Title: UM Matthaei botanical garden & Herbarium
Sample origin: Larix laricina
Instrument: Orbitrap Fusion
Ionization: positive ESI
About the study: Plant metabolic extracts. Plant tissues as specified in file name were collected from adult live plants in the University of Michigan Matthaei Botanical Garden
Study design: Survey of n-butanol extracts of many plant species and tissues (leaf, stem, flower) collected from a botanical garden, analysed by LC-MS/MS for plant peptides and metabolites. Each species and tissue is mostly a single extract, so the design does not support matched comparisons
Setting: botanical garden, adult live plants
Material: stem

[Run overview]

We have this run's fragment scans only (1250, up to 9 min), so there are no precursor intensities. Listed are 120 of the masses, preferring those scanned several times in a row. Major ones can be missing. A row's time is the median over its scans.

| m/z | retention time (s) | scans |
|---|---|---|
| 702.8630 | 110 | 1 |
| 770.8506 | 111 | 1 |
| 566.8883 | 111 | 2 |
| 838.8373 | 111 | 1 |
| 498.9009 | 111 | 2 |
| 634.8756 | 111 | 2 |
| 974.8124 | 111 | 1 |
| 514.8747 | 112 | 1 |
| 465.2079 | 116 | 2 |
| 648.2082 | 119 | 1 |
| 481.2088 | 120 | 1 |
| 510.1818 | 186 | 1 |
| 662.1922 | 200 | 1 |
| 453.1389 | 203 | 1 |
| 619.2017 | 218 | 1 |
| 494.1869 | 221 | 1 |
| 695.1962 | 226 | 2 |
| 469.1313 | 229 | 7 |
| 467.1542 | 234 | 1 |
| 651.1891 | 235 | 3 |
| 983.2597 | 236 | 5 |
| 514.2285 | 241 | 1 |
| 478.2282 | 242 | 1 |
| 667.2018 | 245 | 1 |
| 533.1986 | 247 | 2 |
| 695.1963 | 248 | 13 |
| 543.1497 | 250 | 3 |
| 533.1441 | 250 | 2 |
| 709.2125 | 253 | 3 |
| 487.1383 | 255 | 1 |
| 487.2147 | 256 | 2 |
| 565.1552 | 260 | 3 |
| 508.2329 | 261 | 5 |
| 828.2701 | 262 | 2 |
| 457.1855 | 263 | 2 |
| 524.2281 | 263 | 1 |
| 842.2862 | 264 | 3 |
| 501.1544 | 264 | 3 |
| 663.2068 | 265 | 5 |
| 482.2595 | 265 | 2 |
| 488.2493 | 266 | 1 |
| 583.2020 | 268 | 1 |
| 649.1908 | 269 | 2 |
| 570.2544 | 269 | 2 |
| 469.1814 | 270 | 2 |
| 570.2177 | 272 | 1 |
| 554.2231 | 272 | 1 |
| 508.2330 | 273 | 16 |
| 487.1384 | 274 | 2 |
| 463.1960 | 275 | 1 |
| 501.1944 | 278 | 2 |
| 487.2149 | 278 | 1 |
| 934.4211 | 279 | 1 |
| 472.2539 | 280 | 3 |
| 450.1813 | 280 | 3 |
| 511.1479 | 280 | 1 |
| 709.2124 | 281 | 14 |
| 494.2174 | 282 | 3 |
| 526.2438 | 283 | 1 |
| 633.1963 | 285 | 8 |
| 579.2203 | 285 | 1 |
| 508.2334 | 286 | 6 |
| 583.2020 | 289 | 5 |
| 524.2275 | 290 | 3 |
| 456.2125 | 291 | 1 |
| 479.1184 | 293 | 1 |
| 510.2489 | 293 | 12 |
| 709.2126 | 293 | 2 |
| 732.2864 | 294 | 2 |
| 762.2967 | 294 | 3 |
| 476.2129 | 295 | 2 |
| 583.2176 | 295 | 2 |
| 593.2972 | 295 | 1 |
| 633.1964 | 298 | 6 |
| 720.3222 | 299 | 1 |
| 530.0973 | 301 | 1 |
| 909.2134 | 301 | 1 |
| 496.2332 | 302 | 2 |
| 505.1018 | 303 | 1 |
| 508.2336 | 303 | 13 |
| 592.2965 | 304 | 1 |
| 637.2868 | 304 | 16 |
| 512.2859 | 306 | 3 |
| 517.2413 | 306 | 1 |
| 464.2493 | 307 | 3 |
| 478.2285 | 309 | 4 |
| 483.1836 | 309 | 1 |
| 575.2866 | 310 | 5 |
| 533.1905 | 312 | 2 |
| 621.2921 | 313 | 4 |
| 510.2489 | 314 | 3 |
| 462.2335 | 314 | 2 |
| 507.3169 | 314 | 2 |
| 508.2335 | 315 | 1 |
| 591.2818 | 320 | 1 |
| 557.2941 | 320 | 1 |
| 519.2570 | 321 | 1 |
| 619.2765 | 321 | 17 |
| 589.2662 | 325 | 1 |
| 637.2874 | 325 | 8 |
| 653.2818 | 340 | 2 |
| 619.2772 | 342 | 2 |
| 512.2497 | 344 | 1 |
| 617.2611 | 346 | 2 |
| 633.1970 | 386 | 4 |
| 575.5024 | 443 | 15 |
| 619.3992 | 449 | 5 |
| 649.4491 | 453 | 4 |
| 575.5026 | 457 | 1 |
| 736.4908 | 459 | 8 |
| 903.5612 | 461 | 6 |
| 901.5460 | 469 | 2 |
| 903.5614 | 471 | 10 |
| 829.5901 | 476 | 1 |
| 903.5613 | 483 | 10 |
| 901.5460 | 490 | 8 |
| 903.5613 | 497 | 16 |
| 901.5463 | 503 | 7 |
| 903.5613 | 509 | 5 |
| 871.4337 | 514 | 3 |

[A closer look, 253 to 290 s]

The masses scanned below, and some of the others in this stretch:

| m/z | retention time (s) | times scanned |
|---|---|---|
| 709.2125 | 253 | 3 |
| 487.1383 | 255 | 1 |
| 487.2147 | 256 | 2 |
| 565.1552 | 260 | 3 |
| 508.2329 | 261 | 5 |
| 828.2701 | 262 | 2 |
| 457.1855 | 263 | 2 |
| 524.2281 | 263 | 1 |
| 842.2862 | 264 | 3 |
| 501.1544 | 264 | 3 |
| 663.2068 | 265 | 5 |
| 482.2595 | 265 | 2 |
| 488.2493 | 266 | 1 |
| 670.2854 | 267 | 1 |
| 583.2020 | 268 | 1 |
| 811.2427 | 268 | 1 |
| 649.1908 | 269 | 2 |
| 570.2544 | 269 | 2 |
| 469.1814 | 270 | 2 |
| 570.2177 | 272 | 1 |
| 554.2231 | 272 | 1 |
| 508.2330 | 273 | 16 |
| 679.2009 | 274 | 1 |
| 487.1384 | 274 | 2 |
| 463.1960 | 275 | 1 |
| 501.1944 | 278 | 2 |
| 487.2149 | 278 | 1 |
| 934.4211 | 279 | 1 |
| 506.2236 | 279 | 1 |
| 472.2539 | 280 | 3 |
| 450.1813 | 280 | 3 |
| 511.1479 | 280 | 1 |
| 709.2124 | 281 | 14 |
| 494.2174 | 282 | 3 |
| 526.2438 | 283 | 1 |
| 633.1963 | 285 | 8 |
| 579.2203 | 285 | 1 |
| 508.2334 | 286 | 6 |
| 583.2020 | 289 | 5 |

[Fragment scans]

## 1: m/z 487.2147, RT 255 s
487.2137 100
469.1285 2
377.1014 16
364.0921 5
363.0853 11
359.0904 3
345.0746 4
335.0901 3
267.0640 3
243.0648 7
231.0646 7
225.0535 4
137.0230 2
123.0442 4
Composition C21H36NaO11+; not identified further. A better scan would help confirm this.

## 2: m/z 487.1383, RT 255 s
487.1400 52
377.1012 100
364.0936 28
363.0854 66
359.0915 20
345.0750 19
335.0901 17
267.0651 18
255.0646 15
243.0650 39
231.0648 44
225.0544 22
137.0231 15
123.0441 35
C28H23O8+; most likely C28H22O8 as [M+H]+. No structure assigned.
Structure candidates for C28H22O8 [M+H]+, most likely first: scirpusin B, Oc1cc(O)cc(C2c3c(C=Cc4ccc(O)c(O)c4)cc(O)cc3OC2c2ccc(O)c(O)c2)c1: 11%; other: 89%
Peak assignments: 487.1400 = precursor; 377.1012 = C22H17O6+; 364.0936 = C21H16O6+•; 363.0854 = C21H15O6+; 359.0915 = C22H15O5+; 345.0750 = C21H13O5+; 335.0901 = C20H15O5+; 267.0651 = C16H11O4+; 255.0646 = C15H11O4+; 243.0650 = C14H11O4+; 231.0648 = C13H11O4+; 225.0544 = C14H9O3+; 137.0231 = C7H5O3+; 123.0441 = C7H7O2+

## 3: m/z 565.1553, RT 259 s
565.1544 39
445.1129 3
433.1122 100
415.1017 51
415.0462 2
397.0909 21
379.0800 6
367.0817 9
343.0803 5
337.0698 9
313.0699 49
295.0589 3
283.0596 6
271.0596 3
C26H29O14+; most likely C26H28O14 as [M+H]+. No structure assigned.
Structure candidates for C26H28O14 [M+H]+, most likely first: O=c1cc(-c2ccc(O)cc2)oc2c(C3OC(CO)C(O)C(O)C3OC3OCC(O)C(O)C3O)c(O)cc(O)c12: 34%; Isovitexin 2''-O-arabinoside, O=c1cc(-c2ccc(O)cc2)oc2cc(O)c(C3OC(CO)C(O)C(O)C3OC3OCC(O)C(O)C3O)c(O)c12: 13%; other: 53%
Peak assignments: 565.1544 = precursor; 433.1122 = C21H21O10+; 415.1017 = C21H19O9+; 397.0909 = C21H17O8+; 367.0817 = C20H15O7+; 343.0803 = C18H15O7+; 337.0698 = C19H13O6+; 313.0699 = C17H13O6+; 283.0596 = C16H11O5+

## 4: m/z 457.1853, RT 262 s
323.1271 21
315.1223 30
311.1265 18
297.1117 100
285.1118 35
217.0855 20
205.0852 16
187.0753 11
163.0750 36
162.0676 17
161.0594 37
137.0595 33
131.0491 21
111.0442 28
Composition C25H29O8+; not identified further.
Peak assignments: 323.1271 = C20H19O4+; 315.1223 = C18H19O5+; 311.1265 = C19H19O4+; 297.1117 = C18H17O4+; 285.1118 = C17H17O4+; 217.0855 = C13H13O3+; 205.0852 = C12H13O3+; 187.0753 = C12H11O2+; 163.0750 = C10H11O2+; 162.0676 = C10H10O2+•; 161.0594 = C10H9O2+; 137.0595 = C8H9O2+; 131.0491 = C9H7O+; 111.0442 = C6H7O2+

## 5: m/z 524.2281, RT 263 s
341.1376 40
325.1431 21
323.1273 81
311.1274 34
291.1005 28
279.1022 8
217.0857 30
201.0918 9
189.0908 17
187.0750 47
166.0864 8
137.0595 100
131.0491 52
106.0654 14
C29H34NO8+; most likely C29H33NO8 as [M+H]+. No structure assigned.
Peak assignments: 341.1376 = C20H21O5+; 325.1431 = C20H21O4+; 323.1273 = C20H19O4+; 311.1274 = C19H19O4+; 291.1005 = C19H15O3+; 279.1022 = C18H15O3+; 217.0857 = C13H13O3+; 201.0918 = C13H13O2+; 189.0908 = C12H13O2+; 187.0750 = C12H11O2+; 166.0864 = C9H12NO2+; 137.0595 = C8H9O2+; 131.0491 = C9H7O+; 106.0654 = C7H8N+

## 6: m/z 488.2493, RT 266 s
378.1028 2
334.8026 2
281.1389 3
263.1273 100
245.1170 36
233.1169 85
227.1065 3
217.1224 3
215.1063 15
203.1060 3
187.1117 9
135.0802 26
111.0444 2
Tentative composition C23H38NO10+. Class: Prenol lipids.
Peak assignments: 263.1273 = C15H19O4+; 245.1170 = C15H17O3+; 233.1169 = C14H17O3+; 215.1063 = C14H15O2+; 187.1117 = C13H15O+; 135.0802 = C9H11O+

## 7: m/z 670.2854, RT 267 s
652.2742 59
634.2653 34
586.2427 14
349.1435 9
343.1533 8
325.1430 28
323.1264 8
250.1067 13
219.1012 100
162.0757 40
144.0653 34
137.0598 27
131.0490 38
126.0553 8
Candidate ion formulas, none certain: C35H44NO12+, score 0.78. If right, neutral C35H43NO12, [M+H]+. If C35H44NO12+: fragment formulas: 652.2742 C35H42NO11+, 634.2653 C35H40NO10+, 586.2427 C34H36NO8+, 349.1435 C22H21O4+, 343.1533 C20H23O5+, 325.1430 C20H21O4+, 323.1264 C20H19O4+, 250.1067 C13H16NO4+, 219.1012 C13H15O3+, 162.0757 C6H12NO4+, 144.0653 C6H10NO3+, 137.0598 C8H9O2+, 131.0490 C9H7O+, 126.0553 C6H8NO2+. Mass differences fit H2O to 652.2742, 2 H2O to 634.2653.

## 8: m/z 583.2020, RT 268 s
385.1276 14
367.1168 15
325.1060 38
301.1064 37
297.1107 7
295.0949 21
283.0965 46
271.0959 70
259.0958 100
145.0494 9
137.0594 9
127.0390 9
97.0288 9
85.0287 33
C27H35O14+; most likely C27H34O14 as [M+H]+. No structure assigned. Class: Stilbenes.
Peak assignments: 385.1276 = C21H21O7+; 325.1060 = C19H17O5+; 301.1064 = C17H17O5+; 283.0965 = C17H15O4+; 271.0959 = C16H15O4+; 259.0958 = C15H15O4+; 145.0494 = C6H9O4+; 137.0594 = C8H9O2+; 127.0390 = C6H7O3+; 97.0288 = C5H5O2+; 85.0287 = C4H5O2+

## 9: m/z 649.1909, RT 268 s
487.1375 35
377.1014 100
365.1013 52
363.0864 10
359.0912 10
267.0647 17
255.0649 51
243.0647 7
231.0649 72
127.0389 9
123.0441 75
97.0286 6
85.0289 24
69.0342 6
C34H33O13+; most likely C34H32O13 as [M+H]+. No structure assigned.
Peak assignments: 487.1375 = C28H23O8+; 377.1014 = C22H17O6+; 365.1013 = C21H17O6+; 363.0864 = C21H15O6+; 359.0912 = C22H15O5+; 267.0647 = C16H11O4+; 255.0649 = C15H11O4+; 243.0647 = C14H11O4+; 231.0649 = C13H11O4+; 127.0389 = C6H7O3+; 123.0441 = C7H7O2+; 97.0286 = C5H5O2+; 85.0289 = C4H5O2+; 69.0342 = C4H5O+

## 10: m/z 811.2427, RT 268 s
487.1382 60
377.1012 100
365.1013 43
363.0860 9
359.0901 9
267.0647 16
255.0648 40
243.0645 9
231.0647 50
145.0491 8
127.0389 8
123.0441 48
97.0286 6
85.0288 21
C40H43O18+; most likely C40H42O18 as [M+H]+. No structure assigned. Class: 2-arylbenzofuran flavonoids.
Structure candidates for C40H42O18 [M+H]+, most likely first: OCC1OC(Oc2cc(O)cc(C=Cc3cc(O)c4c(c3)C(c3cc(O)cc(OC5OC(CO)C(O)C(O)C5O)c3)C(c3ccc(O)c(O)c3)O4)c2)C(O)C(O)C1O: 20%; OCC1OC(Oc2cc(O)cc(C=Cc3ccc4c(c3)OC(c3ccc(O)c(O)c3)C(c3cc(O)cc(OC5OC(CO)C(O)C(O)C5O)c3)O4)c2)C(O)C(O)C1O: 8%; other: 72%
Peak assignments: 487.1382 = C28H23O8+; 377.1012 = C22H17O6+; 365.1013 = C21H17O6+; 363.0860 = C21H15O6+; 359.0901 = C22H15O5+; 267.0647 = C16H11O4+; 255.0648 = C15H11O4+; 243.0645 = C14H11O4+; 231.0647 = C13H11O4+; 145.0491 = C6H9O4+; 127.0389 = C6H7O3+; 123.0441 = C7H7O2+; 97.0286 = C5H5O2+; 85.0288 = C4H5O2+

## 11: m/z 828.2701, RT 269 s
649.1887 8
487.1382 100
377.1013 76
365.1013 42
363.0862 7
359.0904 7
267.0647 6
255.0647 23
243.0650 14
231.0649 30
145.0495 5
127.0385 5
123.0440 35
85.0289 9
C40H46NO18+; most likely C40H42O18 as [M+NH4]+. No structure assigned.
Peak assignments: 487.1382 = C28H23O8+; 377.1013 = C22H17O6+; 365.1013 = C21H17O6+; 363.0862 = C21H15O6+; 359.0904 = C22H15O5+; 267.0647 = C16H11O4+; 255.0647 = C15H11O4+; 243.0650 = C14H11O4+; 231.0649 = C13H11O4+; 145.0495 = C6H9O4+; 127.0385 = C6H7O3+; 123.0440 = C7H7O2+; 85.0289 = C4H5O2+

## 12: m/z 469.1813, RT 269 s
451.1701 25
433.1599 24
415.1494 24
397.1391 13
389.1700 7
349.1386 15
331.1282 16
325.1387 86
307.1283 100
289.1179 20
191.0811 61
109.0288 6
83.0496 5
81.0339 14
Tentative composition C21H29N2O10+.
Peak assignments: 451.1701 = C21H27N2O9+; 433.1599 = C21H25N2O8+; 415.1494 = C21H23N2O7+; 397.1391 = C21H21N2O6+; 389.1700 = C20H25N2O6+; 349.1386 = C17H21N2O6+; 331.1282 = C17H19N2O5+; 325.1387 = C15H21N2O6+; 307.1283 = C15H19N2O5+; 289.1179 = C15H17N2O4+; 191.0811 = C10H11N2O2+; 109.0288 = C6H5O2+; 83.0496 = C5H7O+; 81.0339 = C5H5O+

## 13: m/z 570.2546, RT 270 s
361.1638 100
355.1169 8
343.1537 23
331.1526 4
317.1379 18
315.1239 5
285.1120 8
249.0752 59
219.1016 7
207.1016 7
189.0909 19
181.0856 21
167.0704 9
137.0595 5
Tentatively COc1cc(C2Oc3c(OC)cc(CCCO)cc3C2COC2OC(CO)C(O)C(O)C2O)cc(OC)c1O or a related isomer (C27H36O12, [M+NH4]+). Class: 2-arylbenzofuran flavonoids.
Peak assignments: 361.1638 = C20H25O6+; 343.1537 = C20H23O5+; 317.1379 = C18H21O5+; 315.1239 = C18H19O5+; 285.1120 = C17H17O4+; 249.0752 = C13H13O5+; 219.1016 = C13H15O3+; 207.1016 = C12H15O3+; 189.0909 = C12H13O2+; 181.0856 = C10H13O3+; 167.0704 = C9H11O3+; 137.0595 = C8H9O2+

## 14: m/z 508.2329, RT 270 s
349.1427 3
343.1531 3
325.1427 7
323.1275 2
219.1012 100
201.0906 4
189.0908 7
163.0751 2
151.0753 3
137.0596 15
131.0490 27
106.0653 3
Composition C29H34NO7+; not identified further.
Peak assignments: 325.1427 = C20H21O4+; 219.1012 = C13H15O3+; 189.0908 = C12H13O2+; 137.0596 = C8H9O2+; 131.0490 = C9H7O+

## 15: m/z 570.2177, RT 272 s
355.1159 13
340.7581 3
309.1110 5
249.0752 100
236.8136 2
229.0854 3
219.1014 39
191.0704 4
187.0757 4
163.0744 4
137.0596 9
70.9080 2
C26H36NO13+; most likely C26H32O13 as [M+NH4]+. No structure assigned.
Peak assignments: 309.1110 = C19H17O4+; 249.0752 = C13H13O5+; 219.1014 = C13H15O3+; 137.0596 = C8H9O2+

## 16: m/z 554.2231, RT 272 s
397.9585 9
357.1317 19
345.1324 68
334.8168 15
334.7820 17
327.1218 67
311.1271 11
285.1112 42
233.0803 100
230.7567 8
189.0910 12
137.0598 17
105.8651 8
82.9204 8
C26H36NO12+; most likely C26H32O12 as [M+NH4]+. No structure assigned.
Peak assignments: 345.1324 = C19H21O6+; 327.1218 = C19H19O5+; 311.1271 = C19H19O4+; 285.1112 = C17H17O4+; 233.0803 = C13H13O4+; 189.0910 = C12H13O2+; 137.0598 = C8H9O2+

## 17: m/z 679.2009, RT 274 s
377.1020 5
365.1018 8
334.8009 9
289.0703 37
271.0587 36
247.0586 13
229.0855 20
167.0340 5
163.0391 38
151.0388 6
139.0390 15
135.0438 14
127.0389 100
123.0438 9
Tentative composition C30H40KO15+. Another ion of the same compound would help confirm this.
Peak assignments: 377.1020 = C17H22KO7+; 289.0703 = C15H13O6+; 271.0587 = C10H16KO6+; 247.0586 = C8H16KO6+; 229.0855 = C14H13O3+; 167.0340 = C8H7O4+; 163.0391 = C9H7O3+; 151.0388 = C8H7O3+; 139.0390 = C7H7O3+; 135.0438 = C8H7O2+; 127.0389 = C6H7O3+; 123.0438 = C7H7O2+

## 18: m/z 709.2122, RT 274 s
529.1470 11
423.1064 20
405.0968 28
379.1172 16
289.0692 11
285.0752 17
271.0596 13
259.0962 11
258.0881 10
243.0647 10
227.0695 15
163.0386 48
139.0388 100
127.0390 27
C36H37O15+; most likely C36H36O15 as [M+H]+. No structure assigned. Class: Flavonoids. A better scan would help confirm this.
Structure candidates for C36H36O15 [M+H]+, most likely first: OCC1OC(Oc2cc(O)cc3c2C(c2c(O)cc(O)c4c2OC(c2ccc(O)c(O)c2)CC4)CC(c2ccc(O)c(O)c2)O3)C(O)C(O)C1O (in silico): 10%; other: 90%
Peak assignments: 423.1064 = C23H19O8+; 405.0968 = C23H17O7+; 379.1172 = C22H19O6+; 285.0752 = C16H13O5+; 271.0596 = C15H11O5+; 259.0962 = C15H15O4+; 258.0881 = C15H14O4+•; 243.0647 = C14H11O4+; 227.0695 = C14H11O3+; 163.0386 = C9H7O3+; 139.0388 = C7H7O3+; 127.0390 = C6H7O3+

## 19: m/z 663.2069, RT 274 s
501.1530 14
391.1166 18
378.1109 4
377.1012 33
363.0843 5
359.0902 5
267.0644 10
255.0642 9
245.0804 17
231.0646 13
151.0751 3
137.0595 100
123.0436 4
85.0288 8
C35H35O13+; most likely C35H34O13 as [M+H]+. No structure assigned. Class: Stilbenes.
Peak assignments: 501.1530 = C29H25O8+; 391.1166 = C23H19O6+; 377.1012 = C22H17O6+; 359.0902 = C22H15O5+; 267.0644 = C16H11O4+; 255.0642 = C15H11O4+; 245.0804 = C14H13O4+; 231.0646 = C13H11O4+; 137.0595 = C8H9O2+; 85.0288 = C4H5O2+

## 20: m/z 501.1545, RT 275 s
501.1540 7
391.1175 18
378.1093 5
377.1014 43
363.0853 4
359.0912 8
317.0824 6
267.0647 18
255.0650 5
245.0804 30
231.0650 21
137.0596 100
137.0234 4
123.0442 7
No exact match. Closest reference: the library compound, Oc1ccc(C2Oc3cc(O)ccc3C3C(c4cc(O)cc(O)c4)c4c(O)cc(O)cc4C23)cc1 ([M+H]+ 471.1438), shifted by +30.0106 (+CH2O). Formula C29H24O8, [M+H]+. Treat the relationship as a lead only.
Peak assignments: 501.1540 = precursor; 391.1175 = C23H19O6+; 377.1014 = C22H17O6+; 359.0912 = C22H15O5+; 267.0647 = C16H11O4+; 255.0650 = C15H11O4+; 245.0804 = C14H13O4+; 231.0650 = C13H11O4+; 137.0596 = C8H9O2+; 137.0234 = C7H5O3+; 123.0442 = C7H7O2+

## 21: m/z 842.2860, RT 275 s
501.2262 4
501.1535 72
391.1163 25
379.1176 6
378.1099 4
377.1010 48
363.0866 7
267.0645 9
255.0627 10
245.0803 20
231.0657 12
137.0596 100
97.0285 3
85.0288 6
Tentatively COc1cc(C2Oc3c(O)cc(C=Cc4cc(O)cc(OC5OC(CO)C(O)C(O)C5O)c4)cc3C2c2cc(O)cc(OC3OC(CO)C(O)C(O)C3O)c2)ccc1O or a related isomer (C41H44O18, [M+NH4]+). Class: 2-arylbenzofuran flavonoids.
Peak assignments: 501.1535 = C29H25O8+; 391.1163 = C23H19O6+; 379.1176 = C22H19O6+; 377.1010 = C22H17O6+; 363.0866 = C21H15O6+; 267.0645 = C16H11O4+; 245.0803 = C14H13O4+; 231.0657 = C13H11O4+; 137.0596 = C8H9O2+; 85.0288 = C4H5O2+

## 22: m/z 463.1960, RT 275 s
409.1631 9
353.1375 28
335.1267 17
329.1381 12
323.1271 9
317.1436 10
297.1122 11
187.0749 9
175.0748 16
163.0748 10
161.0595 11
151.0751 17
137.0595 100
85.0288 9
Tentative composition C24H31O9+.
Peak assignments: 409.1631 = C24H25O6+; 353.1375 = C21H21O5+; 335.1267 = C21H19O4+; 329.1381 = C19H21O5+; 297.1122 = C18H17O4+; 187.0749 = C12H11O2+; 175.0748 = C11H11O2+; 163.0748 = C10H11O2+; 161.0595 = C10H9O2+; 151.0751 = C9H11O2+; 137.0595 = C8H9O2+; 85.0288 = C4H5O2+

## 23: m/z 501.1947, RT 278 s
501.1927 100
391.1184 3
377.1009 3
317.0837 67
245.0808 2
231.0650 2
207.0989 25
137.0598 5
C21H34NaO12+; most likely C21H34O12 as [M+Na]+. No structure assigned.
Peak assignments: 501.1927 = precursor; 317.0837 = C11H18NaO9+; 207.0989 = C10H16NaO3+; 137.0598 = C8H9O2+

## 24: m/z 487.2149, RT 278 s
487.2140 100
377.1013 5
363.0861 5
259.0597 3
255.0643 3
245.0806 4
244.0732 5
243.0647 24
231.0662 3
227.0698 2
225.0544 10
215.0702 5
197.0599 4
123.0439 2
Composition C21H36NaO11+; not identified further. A better scan would help confirm this.
Structure candidates for C21H36O11 [M+Na]+, most likely first: C=CC(C)(CCC=C(C)CO)OC1OC(COC2OCC(O)C(O)C2O)C(O)C(O)C1O: 10%; C=CC(C)(CCC=C(C)CO)OC1OC(COC2OCC(O)(CO)C2O)C(O)C(O)C1O: 6%; other: 84%
Peak assignments: 487.2140 = precursor; 259.0597 = C14H11O5+; 245.0806 = C14H13O4+; 244.0732 = C14H12O4+•; 243.0647 = C14H11O4+; 231.0662 = C13H11O4+; 227.0698 = C14H11O3+; 225.0544 = C14H9O3+; 215.0702 = C13H11O3+; 197.0599 = C13H9O2+; 123.0439 = C7H7O2+

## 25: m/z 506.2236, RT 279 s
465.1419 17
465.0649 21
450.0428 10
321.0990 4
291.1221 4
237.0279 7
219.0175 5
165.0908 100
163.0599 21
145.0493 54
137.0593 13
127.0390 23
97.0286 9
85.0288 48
C22H36NO12+; most likely C22H32O12 as [M+NH4]+. No structure assigned.
Structure candidates for C22H32O12 [M+NH4]+, most likely first: Eugenol gentiobioside, C=CCc1ccc(OC2OC(COC3OC(CO)C(O)C(O)C3O)C(O)C(O)C2O)c(OC)c1: 48%; other: 52%
Peak assignments: 165.0908 = C10H13O2+; 163.0599 = C6H11O5+; 145.0493 = C6H9O4+; 137.0593 = C8H9O2+; 127.0390 = C6H7O3+; 97.0286 = C5H5O2+; 85.0288 = C4H5O2+

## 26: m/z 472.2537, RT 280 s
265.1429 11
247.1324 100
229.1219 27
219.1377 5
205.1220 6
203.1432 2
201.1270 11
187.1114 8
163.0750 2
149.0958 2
C23H38NO9+; most likely C23H34O9 as [M+NH4]+. No structure assigned. Class: Prenol lipids.
Peak assignments: 265.1429 = C15H21O4+; 247.1324 = C15H19O3+; 229.1219 = C15H17O2+; 219.1377 = C14H19O2+; 205.1220 = C13H17O2+; 201.1270 = C14H17O+; 187.1114 = C13H15O+

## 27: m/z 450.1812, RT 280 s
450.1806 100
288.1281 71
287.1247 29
Tentative composition C21H30NaO9+. What was isolated is the M+1 isotope of that ion.

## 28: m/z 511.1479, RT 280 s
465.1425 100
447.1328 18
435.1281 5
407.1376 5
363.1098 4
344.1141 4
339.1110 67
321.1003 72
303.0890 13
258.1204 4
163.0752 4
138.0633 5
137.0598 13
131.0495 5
Mass differences fit CH2O2 to 465.1425, CH2O2 + H2O to 447.1328.

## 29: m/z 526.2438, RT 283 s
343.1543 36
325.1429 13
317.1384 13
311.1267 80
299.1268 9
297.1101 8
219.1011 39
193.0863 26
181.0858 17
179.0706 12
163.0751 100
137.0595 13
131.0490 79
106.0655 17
Candidate ion formulas, none certain: C29H36NO8+, score 0.76. If C29H36NO8+: fragment formulas: 343.1543 C20H23O5+, 325.1429 C20H21O4+, 317.1384 C18H21O5+, 311.1267 C19H19O4+, 299.1268 C18H19O4+, 219.1011 C13H15O3+, 193.0863 C11H13O3+, 181.0858 C10H13O3+, 179.0706 C10H11O3+, 163.0751 C10H11O2+, 137.0595 C8H9O2+, 131.0490 C9H7O+, 106.0655 C7H8N+.

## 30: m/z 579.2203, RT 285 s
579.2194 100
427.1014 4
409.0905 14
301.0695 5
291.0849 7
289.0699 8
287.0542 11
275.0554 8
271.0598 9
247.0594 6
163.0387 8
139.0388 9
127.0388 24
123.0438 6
Tentative composition C30H36NaO10+.
Peak assignments: 579.2194 = precursor; 291.0849 = C13H16NaO6+; 275.0554 = C14H11O6+; 271.0598 = C15H11O5+; 247.0594 = C13H11O5+; 163.0387 = C9H7O3+; 139.0388 = C7H7O3+; 127.0388 = C6H7O3+; 123.0438 = C7H7O2+

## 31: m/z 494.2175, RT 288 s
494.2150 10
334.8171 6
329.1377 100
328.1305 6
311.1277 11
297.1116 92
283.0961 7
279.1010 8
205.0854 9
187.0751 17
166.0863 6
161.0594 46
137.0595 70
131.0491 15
Composition C28H32NO7+; not identified further.
Peak assignments: 494.2150 = precursor; 329.1377 = C19H21O5+; 311.1277 = C19H19O4+; 297.1116 = C18H17O4+; 283.0961 = C17H15O4+; 279.1010 = C18H15O3+; 205.0854 = C12H13O3+; 187.0751 = C12H11O2+; 166.0863 = C9H12NO2+; 161.0594 = C10H9O2+; 137.0595 = C8H9O2+; 131.0491 = C9H7O+

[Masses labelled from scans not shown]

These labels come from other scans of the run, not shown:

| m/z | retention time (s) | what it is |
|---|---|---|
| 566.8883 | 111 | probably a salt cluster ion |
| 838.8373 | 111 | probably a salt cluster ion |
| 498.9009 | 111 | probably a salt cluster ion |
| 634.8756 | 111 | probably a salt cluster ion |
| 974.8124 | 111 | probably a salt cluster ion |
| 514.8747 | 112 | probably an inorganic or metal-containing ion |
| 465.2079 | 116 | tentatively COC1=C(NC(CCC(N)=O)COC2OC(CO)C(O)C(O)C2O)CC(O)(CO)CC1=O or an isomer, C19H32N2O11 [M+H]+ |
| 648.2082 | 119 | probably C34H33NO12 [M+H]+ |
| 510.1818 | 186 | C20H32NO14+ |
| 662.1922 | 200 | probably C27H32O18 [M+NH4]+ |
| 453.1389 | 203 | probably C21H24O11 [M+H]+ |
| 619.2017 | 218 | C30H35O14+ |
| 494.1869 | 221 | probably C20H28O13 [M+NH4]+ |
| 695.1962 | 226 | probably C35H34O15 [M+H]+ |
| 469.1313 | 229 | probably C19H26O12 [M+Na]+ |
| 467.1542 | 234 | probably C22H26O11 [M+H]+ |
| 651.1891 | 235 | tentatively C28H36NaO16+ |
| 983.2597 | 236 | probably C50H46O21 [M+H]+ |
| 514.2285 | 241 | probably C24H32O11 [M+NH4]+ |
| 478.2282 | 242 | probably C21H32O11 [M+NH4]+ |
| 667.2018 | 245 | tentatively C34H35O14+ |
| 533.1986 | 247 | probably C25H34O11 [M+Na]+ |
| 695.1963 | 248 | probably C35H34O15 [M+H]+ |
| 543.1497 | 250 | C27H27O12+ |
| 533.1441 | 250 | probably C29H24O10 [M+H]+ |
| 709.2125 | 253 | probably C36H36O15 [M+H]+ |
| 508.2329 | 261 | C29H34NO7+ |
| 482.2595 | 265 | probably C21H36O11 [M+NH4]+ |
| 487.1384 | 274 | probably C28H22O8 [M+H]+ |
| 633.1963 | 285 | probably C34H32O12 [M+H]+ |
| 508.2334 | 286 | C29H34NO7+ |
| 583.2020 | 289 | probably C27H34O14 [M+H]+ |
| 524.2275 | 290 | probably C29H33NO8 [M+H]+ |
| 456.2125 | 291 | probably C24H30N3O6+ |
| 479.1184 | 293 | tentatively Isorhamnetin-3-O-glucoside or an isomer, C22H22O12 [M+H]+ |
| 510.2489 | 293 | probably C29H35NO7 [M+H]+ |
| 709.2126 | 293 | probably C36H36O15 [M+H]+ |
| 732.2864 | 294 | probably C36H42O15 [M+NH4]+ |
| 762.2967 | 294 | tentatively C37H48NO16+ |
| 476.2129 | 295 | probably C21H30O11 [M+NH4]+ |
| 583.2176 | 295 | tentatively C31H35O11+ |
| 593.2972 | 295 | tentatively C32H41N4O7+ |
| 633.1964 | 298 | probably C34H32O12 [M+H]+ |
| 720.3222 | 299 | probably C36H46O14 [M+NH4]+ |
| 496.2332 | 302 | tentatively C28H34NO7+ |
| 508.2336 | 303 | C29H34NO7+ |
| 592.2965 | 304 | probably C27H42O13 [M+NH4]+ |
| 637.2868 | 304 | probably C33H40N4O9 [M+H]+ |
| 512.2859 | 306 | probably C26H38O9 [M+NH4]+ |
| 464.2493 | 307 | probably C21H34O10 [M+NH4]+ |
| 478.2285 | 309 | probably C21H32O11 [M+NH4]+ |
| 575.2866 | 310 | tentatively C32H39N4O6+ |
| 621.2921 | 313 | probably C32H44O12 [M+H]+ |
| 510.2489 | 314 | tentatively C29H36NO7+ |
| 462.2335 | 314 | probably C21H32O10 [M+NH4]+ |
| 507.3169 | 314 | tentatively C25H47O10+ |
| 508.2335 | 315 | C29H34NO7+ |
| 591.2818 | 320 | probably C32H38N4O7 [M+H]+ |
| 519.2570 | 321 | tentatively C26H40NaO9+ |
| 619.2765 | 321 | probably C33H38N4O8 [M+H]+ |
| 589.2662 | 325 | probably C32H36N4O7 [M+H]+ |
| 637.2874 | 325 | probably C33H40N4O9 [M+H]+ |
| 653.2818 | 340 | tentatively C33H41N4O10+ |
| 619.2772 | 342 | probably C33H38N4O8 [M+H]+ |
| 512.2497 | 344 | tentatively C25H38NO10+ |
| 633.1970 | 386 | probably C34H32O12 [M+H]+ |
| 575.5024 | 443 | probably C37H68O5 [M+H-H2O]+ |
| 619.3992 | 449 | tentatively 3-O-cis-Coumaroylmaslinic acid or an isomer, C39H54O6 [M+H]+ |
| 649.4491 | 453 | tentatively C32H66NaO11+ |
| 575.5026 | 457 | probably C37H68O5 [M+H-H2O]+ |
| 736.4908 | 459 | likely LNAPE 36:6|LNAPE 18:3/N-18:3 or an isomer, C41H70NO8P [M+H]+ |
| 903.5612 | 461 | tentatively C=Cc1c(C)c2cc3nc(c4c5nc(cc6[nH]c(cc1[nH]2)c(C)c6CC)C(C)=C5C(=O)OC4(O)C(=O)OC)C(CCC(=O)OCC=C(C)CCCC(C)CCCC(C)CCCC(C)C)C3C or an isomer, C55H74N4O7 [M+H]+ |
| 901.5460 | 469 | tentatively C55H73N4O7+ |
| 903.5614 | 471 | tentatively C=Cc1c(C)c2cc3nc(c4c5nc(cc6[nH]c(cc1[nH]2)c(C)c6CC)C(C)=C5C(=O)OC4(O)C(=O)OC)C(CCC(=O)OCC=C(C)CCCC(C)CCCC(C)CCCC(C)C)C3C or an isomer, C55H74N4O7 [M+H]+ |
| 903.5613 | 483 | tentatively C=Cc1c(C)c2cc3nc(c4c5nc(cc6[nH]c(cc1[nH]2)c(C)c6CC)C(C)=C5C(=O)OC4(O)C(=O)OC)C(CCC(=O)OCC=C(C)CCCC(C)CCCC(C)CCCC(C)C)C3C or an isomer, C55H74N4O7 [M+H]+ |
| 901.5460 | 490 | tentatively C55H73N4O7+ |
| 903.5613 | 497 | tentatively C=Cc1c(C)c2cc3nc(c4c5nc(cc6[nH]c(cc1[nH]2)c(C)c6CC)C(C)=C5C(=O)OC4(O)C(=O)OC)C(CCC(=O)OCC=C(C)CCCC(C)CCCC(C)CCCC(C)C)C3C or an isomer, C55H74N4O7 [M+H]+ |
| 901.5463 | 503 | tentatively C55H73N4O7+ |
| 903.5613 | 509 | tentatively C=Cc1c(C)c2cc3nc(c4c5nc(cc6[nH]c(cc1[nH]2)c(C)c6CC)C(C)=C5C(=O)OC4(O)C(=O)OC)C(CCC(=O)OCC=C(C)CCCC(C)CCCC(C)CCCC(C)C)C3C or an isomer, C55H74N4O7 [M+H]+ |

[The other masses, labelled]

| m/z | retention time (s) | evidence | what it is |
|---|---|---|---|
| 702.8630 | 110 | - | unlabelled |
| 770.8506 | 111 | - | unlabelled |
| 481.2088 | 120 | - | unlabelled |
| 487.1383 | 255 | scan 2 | probably C28H22O8 [M+H]+ |
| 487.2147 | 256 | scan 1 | probably C21H36NaO11+ |
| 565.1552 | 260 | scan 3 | probably C26H28O14 [M+H]+ |
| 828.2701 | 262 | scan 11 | probably C40H42O18 [M+NH4]+ |
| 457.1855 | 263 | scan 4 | C25H29O8+ |
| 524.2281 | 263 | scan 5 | probably C29H33NO8 [M+H]+ |
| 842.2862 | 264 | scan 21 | tentatively COc1cc(C2Oc3c(O)cc(C=Cc4cc(O)cc(OC5OC(CO)C(O)C(O)C5O)c4)cc3C2c2cc(O)cc(OC3OC(CO)C(O)C(O)C3O)c2)ccc1O or an isomer, C41H44O18 [M+NH4]+ |
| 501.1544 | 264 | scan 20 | probably C29H24O8 [M+H]+ |
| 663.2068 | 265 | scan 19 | probably C35H34O13 [M+H]+ |
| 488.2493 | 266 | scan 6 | tentatively C23H38NO10+ |
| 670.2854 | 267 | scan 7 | unlabelled |
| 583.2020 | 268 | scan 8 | probably C27H34O14 [M+H]+ |
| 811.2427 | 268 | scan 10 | probably C40H42O18 [M+H]+ |
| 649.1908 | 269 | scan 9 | probably C34H32O13 [M+H]+ |
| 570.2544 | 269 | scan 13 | tentatively COc1cc(C2Oc3c(OC)cc(CCCO)cc3C2COC2OC(CO)C(O)C(O)C2O)cc(OC)c1O or an isomer, C27H36O12 [M+NH4]+ |
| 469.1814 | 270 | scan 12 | tentatively C21H29N2O10+ |
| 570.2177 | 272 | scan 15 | probably C26H32O13 [M+NH4]+ |
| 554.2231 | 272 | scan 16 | probably C26H32O12 [M+NH4]+ |
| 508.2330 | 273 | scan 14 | C29H34NO7+ |
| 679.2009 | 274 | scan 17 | tentatively C30H40KO15+ |
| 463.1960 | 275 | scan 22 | tentatively C24H31O9+ |
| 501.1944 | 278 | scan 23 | probably C21H34O12 [M+Na]+ |
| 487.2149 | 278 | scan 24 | probably C21H36NaO11+ |
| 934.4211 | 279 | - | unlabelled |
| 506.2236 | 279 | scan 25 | probably C22H32O12 [M+NH4]+ |
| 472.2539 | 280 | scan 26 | probably C23H34O9 [M+NH4]+ |
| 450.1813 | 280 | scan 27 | perhaps an isotope peak of C21H30NaO9+ |
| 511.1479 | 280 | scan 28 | unlabelled |
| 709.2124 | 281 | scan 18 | probably C36H36O15 [M+H]+ |
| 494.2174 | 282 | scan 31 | C28H32NO7+ |
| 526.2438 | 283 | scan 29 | unlabelled |
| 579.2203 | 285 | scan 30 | tentatively C30H36NaO10+ |
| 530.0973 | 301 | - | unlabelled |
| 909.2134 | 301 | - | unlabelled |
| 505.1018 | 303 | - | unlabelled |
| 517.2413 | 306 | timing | probably [M+Na]+ of the molecule that gives 512.2859 (C26H38O9) |
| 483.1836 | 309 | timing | probably [M+Na]+ of the molecule that gives 478.2285 (C21H32O11) |
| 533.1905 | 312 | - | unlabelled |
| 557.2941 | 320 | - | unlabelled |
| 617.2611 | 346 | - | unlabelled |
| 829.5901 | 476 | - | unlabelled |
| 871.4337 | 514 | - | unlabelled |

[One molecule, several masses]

- At 306 s, 2 masses probably come from one molecule, C26H38O9: 512.2859 [M+NH4]+ and 517.2413 [M+Na]+.
- At 309 s, 2 masses probably come from one molecule, C21H32O11: 478.2285 [M+NH4]+ and 483.1836 [M+Na]+.